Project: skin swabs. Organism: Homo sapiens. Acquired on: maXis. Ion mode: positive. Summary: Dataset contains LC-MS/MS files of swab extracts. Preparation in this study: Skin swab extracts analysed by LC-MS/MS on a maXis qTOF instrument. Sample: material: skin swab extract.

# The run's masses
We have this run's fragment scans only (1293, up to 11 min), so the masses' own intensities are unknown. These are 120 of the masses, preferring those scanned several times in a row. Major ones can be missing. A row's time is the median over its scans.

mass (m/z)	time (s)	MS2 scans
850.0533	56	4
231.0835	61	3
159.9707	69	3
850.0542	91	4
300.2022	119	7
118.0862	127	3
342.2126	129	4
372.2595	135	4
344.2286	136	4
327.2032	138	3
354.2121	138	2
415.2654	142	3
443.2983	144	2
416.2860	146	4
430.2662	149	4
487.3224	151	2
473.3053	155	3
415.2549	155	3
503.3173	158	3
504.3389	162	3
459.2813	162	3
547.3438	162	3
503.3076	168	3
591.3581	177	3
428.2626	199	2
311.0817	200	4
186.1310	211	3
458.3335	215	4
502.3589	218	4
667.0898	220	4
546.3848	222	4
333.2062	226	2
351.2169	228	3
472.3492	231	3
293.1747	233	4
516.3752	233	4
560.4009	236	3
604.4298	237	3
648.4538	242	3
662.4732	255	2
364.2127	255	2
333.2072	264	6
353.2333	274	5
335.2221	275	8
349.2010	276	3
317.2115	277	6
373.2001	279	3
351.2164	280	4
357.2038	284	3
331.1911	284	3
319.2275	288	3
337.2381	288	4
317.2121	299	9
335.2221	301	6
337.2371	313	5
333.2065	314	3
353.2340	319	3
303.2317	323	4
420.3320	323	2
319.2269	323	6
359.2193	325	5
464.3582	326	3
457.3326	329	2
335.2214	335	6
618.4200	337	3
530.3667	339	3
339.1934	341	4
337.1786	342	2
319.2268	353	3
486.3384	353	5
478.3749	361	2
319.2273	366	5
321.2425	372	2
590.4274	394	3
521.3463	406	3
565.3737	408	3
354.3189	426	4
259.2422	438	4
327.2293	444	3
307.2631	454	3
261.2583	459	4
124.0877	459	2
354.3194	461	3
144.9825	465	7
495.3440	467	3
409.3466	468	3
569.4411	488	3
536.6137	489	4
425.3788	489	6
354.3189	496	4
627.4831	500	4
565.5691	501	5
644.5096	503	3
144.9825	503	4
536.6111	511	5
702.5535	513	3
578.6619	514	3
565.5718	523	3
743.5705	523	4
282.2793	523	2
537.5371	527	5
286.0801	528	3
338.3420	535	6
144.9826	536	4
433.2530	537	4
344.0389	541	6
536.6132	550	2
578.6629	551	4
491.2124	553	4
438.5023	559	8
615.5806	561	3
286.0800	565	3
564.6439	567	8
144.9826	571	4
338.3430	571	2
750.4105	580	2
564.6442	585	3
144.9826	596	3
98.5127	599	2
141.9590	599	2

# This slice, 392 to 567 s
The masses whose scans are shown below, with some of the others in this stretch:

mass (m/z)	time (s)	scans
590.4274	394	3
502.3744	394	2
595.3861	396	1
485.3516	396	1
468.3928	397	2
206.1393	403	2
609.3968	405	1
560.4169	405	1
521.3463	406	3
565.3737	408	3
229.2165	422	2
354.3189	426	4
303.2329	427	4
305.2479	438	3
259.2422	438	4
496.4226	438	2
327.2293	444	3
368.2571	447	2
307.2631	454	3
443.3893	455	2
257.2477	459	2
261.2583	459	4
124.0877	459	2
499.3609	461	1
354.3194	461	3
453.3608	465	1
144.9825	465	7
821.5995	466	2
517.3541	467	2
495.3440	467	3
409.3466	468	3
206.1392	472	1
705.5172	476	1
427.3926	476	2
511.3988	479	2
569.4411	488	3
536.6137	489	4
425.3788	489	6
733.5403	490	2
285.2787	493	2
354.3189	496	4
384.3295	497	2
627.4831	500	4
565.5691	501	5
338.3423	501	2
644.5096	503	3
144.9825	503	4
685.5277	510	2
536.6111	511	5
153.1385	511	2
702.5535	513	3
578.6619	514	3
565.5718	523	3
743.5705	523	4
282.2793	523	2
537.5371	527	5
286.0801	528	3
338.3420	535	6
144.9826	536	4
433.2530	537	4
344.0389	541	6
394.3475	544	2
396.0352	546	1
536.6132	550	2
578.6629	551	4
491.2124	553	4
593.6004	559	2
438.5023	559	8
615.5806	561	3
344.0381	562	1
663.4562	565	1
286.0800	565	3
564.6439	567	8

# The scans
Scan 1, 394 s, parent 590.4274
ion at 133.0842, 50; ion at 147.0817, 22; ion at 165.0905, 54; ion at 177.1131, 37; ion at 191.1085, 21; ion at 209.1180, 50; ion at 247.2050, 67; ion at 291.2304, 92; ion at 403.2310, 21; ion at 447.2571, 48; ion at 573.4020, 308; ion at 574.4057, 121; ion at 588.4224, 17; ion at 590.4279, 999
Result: Likely formula C31H56O9 ([M+NH4]+, ion C31H60NO9+).
Candidates for C31H56O9 [M+NH4]+, with the chance of each:
CCCCCCCCCc1ccc(OCCOCCOCCOCCOCCOCCOCCOCCO)cc1: 0.38
none of these: 0.62
Peak assignments:
573.4020 = C31H57O9+ (loss of NH3)
447.2571 = C22H39O9+
403.2310 = C20H35O8+
291.2304 = C19H31O2+
247.2050 = C17H27O+
209.1180 = C12H17O3+
191.1085 = C12H15O2+
165.0905 = C10H13O2+
147.0817 = C10H11O+

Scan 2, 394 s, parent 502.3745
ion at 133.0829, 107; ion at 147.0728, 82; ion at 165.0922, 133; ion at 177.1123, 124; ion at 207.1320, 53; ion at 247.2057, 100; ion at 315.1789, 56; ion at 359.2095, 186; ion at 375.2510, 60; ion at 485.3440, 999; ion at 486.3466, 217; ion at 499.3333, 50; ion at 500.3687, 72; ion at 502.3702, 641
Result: Likely formula C27H48O7 ([M+NH4]+, ion C27H52NO7+). A better scan would help confirm this.
Candidates for C27H48O7 [M+NH4]+, with the chance of each:
CCCCCCC(C)(C)c1ccc(OCCOCCOCCOCCOCCOCCO)cc1: 0.36
none of these: 0.64
Peak assignments:
502.3702 = C27H52NO7+ precursor
485.3440 = C27H49O7+ (loss of NH3)
359.2095 = C18H31O7+
315.1789 = C16H27O6+
247.2057 = C17H27O+
165.0922 = C10H13O2+

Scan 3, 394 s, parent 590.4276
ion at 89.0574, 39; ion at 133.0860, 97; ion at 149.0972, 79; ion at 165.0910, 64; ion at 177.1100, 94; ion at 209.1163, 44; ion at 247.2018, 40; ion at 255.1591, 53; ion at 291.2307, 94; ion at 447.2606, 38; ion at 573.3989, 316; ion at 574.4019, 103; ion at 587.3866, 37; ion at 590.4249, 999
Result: Tentative composition C31H60NO9+.
Candidates for C31H56O9 [M+NH4]+, with the chance of each:
CCCCCCCCCc1ccc(OCCOCCOCCOCCOCCOCCOCCOCCO)cc1: 0.45
none of these: 0.55
Peak assignments:
590.4249 = C31H60NO9+ precursor
573.3989 = C31H57O9+ (loss of NH3)
447.2606 = C22H39O9+
291.2307 = C19H31O2+
255.1591 = C14H23O4+
209.1163 = C12H17O3+
165.0910 = C10H13O2+
149.0972 = C10H13O+

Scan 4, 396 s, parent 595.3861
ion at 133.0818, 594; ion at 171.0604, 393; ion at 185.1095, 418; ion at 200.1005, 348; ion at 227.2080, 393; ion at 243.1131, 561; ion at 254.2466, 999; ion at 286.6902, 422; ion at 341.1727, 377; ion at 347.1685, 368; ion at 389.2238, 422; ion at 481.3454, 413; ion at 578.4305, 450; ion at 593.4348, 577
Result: Elutes with scan 1, and together they fit one molecule, C31H56O9, as [M+NH4]+ there and [M+Na]+ here. So this ion is probably C31H56NaO9+.

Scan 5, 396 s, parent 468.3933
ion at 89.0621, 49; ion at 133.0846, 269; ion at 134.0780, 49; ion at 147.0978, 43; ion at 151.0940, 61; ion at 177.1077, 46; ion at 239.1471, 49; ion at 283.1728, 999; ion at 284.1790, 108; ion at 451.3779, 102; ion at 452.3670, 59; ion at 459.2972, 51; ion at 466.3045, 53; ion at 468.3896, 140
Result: Likely formula C24H50O7 ([M+NH4]+, ion C24H54NO7+). A better scan would help confirm this.
Candidates for C24H50O7 [M+NH4]+, with the chance of each:
Hexaethylene glycol monododecyl ether, CCCCCCCCCCCCOCCOCCOCCOCCOCCOCCO: 0.41
CCCCCCCCCCC(C)OCCOCCOCCOCCOCCOCCO (in silico): 0.04
CCCCCCCC(CCCC)OCCOCCOCCOCCOCCOCCO: 0.03
none of these: 0.52
Peak assignments:
468.3896 = C24H54NO7+ precursor
283.1728 = C12H27O7+
239.1471 = C10H23O6+

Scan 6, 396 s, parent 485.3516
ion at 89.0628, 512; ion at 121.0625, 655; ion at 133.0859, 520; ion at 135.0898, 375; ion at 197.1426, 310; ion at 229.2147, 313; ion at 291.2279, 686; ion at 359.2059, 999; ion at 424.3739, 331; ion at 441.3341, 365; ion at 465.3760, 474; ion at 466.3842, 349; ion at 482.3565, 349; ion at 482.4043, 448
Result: Appears at about the same time as scan 2, and together they fit one molecule, C27H48O7, as [M+NH4]+ there and [M+H]+ here. That would make the ion C27H49O7+.

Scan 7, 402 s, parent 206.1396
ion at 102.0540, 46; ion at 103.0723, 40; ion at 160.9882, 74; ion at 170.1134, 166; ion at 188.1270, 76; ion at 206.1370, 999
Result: Likely formula C9H19NO4 ([M+H]+, ion C9H20NO4+).

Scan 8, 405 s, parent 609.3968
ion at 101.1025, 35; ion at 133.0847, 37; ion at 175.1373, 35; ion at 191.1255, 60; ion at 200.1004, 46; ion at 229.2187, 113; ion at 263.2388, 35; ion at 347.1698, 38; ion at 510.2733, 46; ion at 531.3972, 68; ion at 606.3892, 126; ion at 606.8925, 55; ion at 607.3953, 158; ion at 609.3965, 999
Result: Formula: undetermined. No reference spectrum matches.

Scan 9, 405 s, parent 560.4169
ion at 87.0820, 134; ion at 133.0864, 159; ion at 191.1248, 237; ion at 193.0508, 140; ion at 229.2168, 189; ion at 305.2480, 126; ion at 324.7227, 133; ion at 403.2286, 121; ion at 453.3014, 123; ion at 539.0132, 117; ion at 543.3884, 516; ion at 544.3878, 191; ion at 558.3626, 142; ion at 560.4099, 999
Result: Losses from the precursor: NH3 to 543.3884. By mass alone: 87.0820 C5H11O+. Formula: undetermined. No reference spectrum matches.

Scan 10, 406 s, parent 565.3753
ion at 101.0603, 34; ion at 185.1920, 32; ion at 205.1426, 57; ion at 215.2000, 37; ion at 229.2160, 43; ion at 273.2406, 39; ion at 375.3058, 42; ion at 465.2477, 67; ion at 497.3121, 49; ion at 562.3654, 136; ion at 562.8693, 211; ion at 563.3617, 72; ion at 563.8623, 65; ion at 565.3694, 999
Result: Losses from the precursor: C5H8 to 497.3121. Formula: undetermined. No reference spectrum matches.

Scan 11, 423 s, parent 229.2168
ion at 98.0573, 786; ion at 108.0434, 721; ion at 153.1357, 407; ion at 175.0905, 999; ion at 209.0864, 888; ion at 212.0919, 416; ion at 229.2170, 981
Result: Tentative composition C14H29O2+. A better scan would help confirm this.

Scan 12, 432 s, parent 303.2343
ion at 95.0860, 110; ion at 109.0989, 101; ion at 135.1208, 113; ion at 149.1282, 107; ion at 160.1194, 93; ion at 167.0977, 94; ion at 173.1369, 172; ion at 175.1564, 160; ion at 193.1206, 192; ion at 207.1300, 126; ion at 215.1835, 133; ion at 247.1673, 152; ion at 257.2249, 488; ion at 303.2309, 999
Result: Composition C20H31O2+; not identified further. A better scan would help confirm this.

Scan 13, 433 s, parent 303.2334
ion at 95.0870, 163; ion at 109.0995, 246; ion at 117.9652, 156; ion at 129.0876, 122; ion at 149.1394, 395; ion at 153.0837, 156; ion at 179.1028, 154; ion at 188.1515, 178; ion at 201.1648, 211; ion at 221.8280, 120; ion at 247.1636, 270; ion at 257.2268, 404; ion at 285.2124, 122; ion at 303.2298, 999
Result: Tentative composition C20H31O2+.

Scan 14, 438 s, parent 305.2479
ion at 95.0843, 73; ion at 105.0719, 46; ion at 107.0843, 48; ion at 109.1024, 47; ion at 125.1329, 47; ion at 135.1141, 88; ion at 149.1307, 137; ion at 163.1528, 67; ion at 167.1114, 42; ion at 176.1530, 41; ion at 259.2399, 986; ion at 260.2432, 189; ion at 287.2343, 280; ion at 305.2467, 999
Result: Likely formula C20H32O2 ([M+H]+, ion C20H33O2+).
Peak assignments:
305.2467 = C20H33O2+ precursor
287.2343 = C20H31O+ (loss of H2O)
259.2399 = C19H31+ (loss of CH2O2)
149.1307 = C11H17+
125.1329 = C9H17+
109.1024 = C8H13+
107.0843 = C8H11+
95.0843 = C7H11+

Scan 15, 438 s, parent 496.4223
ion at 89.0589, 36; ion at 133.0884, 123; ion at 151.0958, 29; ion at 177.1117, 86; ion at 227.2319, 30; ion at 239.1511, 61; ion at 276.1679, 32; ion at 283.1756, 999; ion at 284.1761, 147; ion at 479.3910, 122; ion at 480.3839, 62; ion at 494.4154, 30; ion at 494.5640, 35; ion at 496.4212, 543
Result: Likely formula C26H54O7 ([M+NH4]+, ion C26H58NO7+).
Candidates for C26H54O7 [M+NH4]+, with the chance of each:
3,6,9,12,15,18-Hexaoxadotriacontan-1-ol, CCCCCCCCCCCCCCOCCOCCOCCOCCOCCOCCO: 0.28
CCCCCCCCCCCCC(C)OCCOCCOCCOCCOCCOCCO (in silico): 0.05
none of these: 0.67
Peak assignments:
496.4212 = C26H58NO7+ precursor
480.3839 = C25H54NO7+ (loss of CH4)
479.3910 = C26H55O7+ (loss of NH3)
283.1756 = C12H27O7+

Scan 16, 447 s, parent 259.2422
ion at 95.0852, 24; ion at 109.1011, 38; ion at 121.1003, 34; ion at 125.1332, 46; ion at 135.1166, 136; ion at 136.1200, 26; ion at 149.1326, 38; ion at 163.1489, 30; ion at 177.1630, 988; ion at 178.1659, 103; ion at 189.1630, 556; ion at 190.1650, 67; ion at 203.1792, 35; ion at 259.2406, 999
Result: Composition C19H31+; not identified further.
Candidates, with the chance of each:
5alpha-Androstan-3beta-ol, CC12CCCC1C1CCC3CC(O)CCC3(C)C1CC2 as [M+H-H2O]+: 0.08
CCCC=CC=C(C)C=CC1=C(C)CCCC1(C)C as [M+H]+: 0.05
none of these: 0.87
Peak assignments:
259.2406 = C19H31+ precursor
189.1630 = C14H21+ (loss of C5H10)
177.1630 = C13H21+ (loss of C6H10)
135.1166 = C10H15+
125.1332 = C9H17+

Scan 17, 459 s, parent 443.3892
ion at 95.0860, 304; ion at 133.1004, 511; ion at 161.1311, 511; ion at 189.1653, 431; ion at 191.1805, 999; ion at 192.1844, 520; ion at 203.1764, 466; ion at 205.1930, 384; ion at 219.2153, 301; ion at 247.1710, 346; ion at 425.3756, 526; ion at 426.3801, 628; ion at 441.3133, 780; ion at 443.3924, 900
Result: Composition C30H51O2+; not identified further.
Candidates for C30H50O2 [M+H]+, with the chance of each:
Betulin, C=C(C)C1CCC2(CO)CCC3(C)C(CCC4C5(C)CCC(O)C(C)(C)C5CCC43C)C12: 0.24
CC12CCC3(C)CCC4(C)C(CCC5C6(C)CCC(O)C(C)(C)C6CCC54C)C3(C1)OC2: 0.05
Uvaol, CC1CCC2(CO)CCC3(C)C(=CCC4C5(C)CCC(O)C(C)(C)C5CCC43C)C2C1C: 0.03
none of these: 0.68
Peak assignments:
443.3924 = C30H51O2+ precursor
425.3756 = C30H49O+ (loss of H2O)
247.1710 = C16H23O2+
205.1930 = C15H25+
191.1805 = C14H23+
189.1653 = C14H21+
161.1311 = C12H17+
133.1004 = C10H13+
95.0860 = C7H11+

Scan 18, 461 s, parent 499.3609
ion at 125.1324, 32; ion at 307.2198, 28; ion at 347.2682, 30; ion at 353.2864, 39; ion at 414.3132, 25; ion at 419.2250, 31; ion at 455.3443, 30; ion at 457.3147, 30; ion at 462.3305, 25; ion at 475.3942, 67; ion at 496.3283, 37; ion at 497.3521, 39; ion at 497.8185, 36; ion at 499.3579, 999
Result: Losses from the precursor: C3H6 to 457.3147. By mass alone: 125.1324 C9H17+. Formula: undetermined. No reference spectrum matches.

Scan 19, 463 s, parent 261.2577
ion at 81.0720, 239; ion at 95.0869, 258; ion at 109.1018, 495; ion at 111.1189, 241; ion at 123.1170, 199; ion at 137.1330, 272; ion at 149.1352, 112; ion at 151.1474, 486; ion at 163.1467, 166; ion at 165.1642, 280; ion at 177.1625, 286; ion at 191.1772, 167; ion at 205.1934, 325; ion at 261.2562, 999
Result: Composition C19H33+; not identified further.
Peak assignments:
261.2562 = C19H33+ precursor
205.1934 = C15H25+ (loss of C4H8)
191.1772 = C14H23+ (loss of C5H10)
177.1625 = C13H21+ (loss of C6H12)
165.1642 = C12H21+ (loss of C7H12)
163.1467 = C12H19+ (loss of C7H14)
151.1474 = C11H19+
137.1330 = C10H17+
123.1170 = C9H15+
109.1018 = C8H13+
95.0869 = C7H11+

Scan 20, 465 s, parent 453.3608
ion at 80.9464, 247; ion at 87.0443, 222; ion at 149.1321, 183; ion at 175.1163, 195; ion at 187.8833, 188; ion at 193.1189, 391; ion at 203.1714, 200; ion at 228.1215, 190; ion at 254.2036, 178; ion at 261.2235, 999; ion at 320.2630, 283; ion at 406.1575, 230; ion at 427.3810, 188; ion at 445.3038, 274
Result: Tentative composition C27H49O5+. Another ion of the same compound would help confirm this. Some main peaks are unassigned, so the spectrum may be mixed.

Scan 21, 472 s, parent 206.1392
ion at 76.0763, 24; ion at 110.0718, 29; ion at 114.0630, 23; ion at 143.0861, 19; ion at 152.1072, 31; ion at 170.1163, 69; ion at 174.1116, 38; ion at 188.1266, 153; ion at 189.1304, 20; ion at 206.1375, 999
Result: Composition C9H20NO4+; not identified further.
Peak assignments:
206.1375 = C9H20NO4+ precursor
188.1266 = C9H18NO3+ (loss of H2O)
174.1116 = C8H16NO3+ (loss of CH4O)
170.1163 = C9H16NO2+ (loss of 2 H2O)
152.1072 = C9H14NO+ (loss of 3 H2O)
76.0763 = C3H10NO+

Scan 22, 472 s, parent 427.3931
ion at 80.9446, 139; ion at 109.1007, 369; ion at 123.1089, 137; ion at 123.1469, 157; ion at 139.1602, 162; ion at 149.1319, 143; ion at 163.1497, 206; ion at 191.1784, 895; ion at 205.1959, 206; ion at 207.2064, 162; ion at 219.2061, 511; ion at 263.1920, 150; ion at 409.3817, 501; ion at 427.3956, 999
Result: Composition C30H51O+; not identified further.
Candidates for C30H50O [M+H]+, with the chance of each:
Isoarborinol, CC(C)C1CCC2C1(C)CCC1(C)C3CCC4C(C)(CCC(O)C4(C)C)C3=CCC21C: 0.06
beta-amyrin, CC1(C)CCC2(C)CCC3(C)C(=CCC4C5(C)CCC(O)C(C)(C)C5CCC43C)C2C1: 0.06
CC1CCC2(C)CCC3(C)C(=CCC4C5(C)C(O)CCC(C)(C)C5CCC43C)C2C1C: 0.04
none of these: 0.84
Peak assignments:
427.3956 = C30H51O+ precursor
409.3817 = C30H49+ (loss of H2O)
205.1959 = C15H25+
191.1784 = C14H23+
163.1497 = C12H19+
149.1319 = C11H17+
109.1007 = C8H13+

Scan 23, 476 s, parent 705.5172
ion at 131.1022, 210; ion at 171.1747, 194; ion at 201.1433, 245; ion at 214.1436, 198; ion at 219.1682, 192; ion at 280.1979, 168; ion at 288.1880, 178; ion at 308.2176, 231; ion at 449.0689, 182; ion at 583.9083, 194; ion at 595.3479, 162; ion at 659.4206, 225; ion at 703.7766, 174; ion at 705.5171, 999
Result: Tentative composition C36H74NaO11+. Another ion of the same compound would help confirm this. Some main peaks are unassigned, so the spectrum may be mixed.

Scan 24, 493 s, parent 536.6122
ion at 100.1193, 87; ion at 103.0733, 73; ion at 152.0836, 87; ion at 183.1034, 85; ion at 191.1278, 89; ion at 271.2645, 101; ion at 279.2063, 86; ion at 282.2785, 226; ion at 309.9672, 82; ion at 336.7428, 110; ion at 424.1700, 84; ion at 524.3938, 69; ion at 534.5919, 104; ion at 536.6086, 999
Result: Tentative composition C37H78N+. A better scan would help confirm this.

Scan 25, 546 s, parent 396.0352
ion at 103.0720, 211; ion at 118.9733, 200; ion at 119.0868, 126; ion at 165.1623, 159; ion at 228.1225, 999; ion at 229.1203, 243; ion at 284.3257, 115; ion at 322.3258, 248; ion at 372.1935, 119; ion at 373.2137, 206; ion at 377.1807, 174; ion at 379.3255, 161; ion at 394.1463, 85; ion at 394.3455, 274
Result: Formula: undetermined. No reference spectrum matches.

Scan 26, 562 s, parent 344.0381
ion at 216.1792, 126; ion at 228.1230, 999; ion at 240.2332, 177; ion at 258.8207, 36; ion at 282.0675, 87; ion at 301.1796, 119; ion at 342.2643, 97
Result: Tentative composition C14H16Cl2N3OS+.
Candidates for C14H15Cl2N3OS [M+H]+, with the chance of each:
Prothioconazole, OC(Cc1ccccc1Cl)(Cn1[nH]cnc1=S)C1(Cl)CC1: 0.45
none of these: 0.55

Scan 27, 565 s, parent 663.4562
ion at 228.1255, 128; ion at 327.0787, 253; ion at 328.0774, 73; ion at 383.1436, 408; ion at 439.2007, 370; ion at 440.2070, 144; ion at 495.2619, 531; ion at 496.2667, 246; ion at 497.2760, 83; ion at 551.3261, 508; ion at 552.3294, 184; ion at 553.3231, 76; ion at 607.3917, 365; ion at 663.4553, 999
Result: Composition C42H64O4P+; not identified further.
Peak assignments:
663.4553 = C42H64O4P+ precursor
607.3917 = C38H56O4P+ (loss of C4H8)
551.3261 = C34H48O4P+
497.2760 = C30H42O4P+
495.2619 = C30H40O4P+
439.2007 = C26H32O4P+
383.1436 = C22H24O4P+

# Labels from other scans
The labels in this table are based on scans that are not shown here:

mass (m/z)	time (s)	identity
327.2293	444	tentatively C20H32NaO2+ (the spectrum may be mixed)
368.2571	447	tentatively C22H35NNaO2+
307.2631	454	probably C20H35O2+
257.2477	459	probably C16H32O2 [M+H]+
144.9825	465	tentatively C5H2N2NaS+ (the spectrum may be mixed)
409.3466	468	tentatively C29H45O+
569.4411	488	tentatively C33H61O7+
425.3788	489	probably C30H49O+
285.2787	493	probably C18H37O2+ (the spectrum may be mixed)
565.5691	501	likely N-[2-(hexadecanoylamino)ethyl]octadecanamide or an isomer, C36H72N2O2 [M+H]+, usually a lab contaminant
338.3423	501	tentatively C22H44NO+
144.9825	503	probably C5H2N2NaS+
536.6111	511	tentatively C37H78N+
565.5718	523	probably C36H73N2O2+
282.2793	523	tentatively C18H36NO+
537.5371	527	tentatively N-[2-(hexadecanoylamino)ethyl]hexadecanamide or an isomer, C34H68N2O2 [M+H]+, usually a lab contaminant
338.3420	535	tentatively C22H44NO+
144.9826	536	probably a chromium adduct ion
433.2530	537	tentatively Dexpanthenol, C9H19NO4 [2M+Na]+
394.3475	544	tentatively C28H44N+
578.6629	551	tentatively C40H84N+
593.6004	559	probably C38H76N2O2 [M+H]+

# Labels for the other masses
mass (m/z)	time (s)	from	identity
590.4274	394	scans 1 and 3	probably C31H56O9 [M+NH4]+, in a PEG-type series, so probably a contaminant
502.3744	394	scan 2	probably C27H48O7 [M+NH4]+, in a PEG-type series, so probably a contaminant
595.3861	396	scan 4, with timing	probably [M+Na]+ of the molecule that gives 590.4274 (C31H56O9), in a PEG-type series, so probably a contaminant
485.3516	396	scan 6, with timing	probably [M+H]+ of the molecule that gives 502.3744 (C27H48O7), in a PEG-type series, so probably a contaminant
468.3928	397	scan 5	probably C24H50O7 [M+NH4]+
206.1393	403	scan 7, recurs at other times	probably C9H19NO4 [M+H]+ (perhaps background, or a peak's tail)
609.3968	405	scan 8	unknown
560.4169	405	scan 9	unknown
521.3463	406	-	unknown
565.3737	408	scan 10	unknown
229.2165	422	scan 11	tentatively C14H29O2+
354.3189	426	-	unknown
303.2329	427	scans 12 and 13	probably C20H31O2+
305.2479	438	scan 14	probably C20H32O2 [M+H]+
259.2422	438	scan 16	C19H31+
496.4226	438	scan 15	probably C26H54O7 [M+NH4]+
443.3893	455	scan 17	C30H51O2+
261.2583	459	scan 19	C19H33+
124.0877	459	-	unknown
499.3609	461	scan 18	unknown
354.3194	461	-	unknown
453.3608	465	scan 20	tentatively C27H49O5+ (the spectrum may be mixed)
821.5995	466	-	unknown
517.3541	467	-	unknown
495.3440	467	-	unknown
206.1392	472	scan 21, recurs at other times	C9H20NO4+ (perhaps background, or a peak's tail)
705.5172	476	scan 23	tentatively C36H74NaO11+ (the spectrum may be mixed)
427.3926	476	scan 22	C30H51O+
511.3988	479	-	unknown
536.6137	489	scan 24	tentatively C37H78N+
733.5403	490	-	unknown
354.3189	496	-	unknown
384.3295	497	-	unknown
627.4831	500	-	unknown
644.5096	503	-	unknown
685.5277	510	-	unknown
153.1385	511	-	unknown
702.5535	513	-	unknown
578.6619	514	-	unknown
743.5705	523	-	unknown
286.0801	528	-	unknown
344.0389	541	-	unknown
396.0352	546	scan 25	unknown
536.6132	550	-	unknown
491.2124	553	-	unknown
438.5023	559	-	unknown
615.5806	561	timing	probably [M+Na]+ of the molecule that gives 593.6004 (C38H76N2O2)
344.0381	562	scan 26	tentatively C14H16Cl2N3OS+
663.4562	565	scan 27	C42H64O4P+
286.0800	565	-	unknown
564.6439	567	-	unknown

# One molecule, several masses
- At 394 s, 2 masses probably come from one molecule, C31H56O9, in a PEG-type series, so probably a contaminant: 590.4274 [M+NH4]+ and 595.3861 [M+Na]+.
- At 394 s, 2 masses probably come from one molecule, C27H48O7, in a PEG-type series, so probably a contaminant: 502.3744 [M+NH4]+ and 485.3516 [M+H]+.
- At 559 s, 2 masses probably come from one molecule, C38H76N2O2: 593.6004 [M+H]+ and 615.5806 [M+Na]+.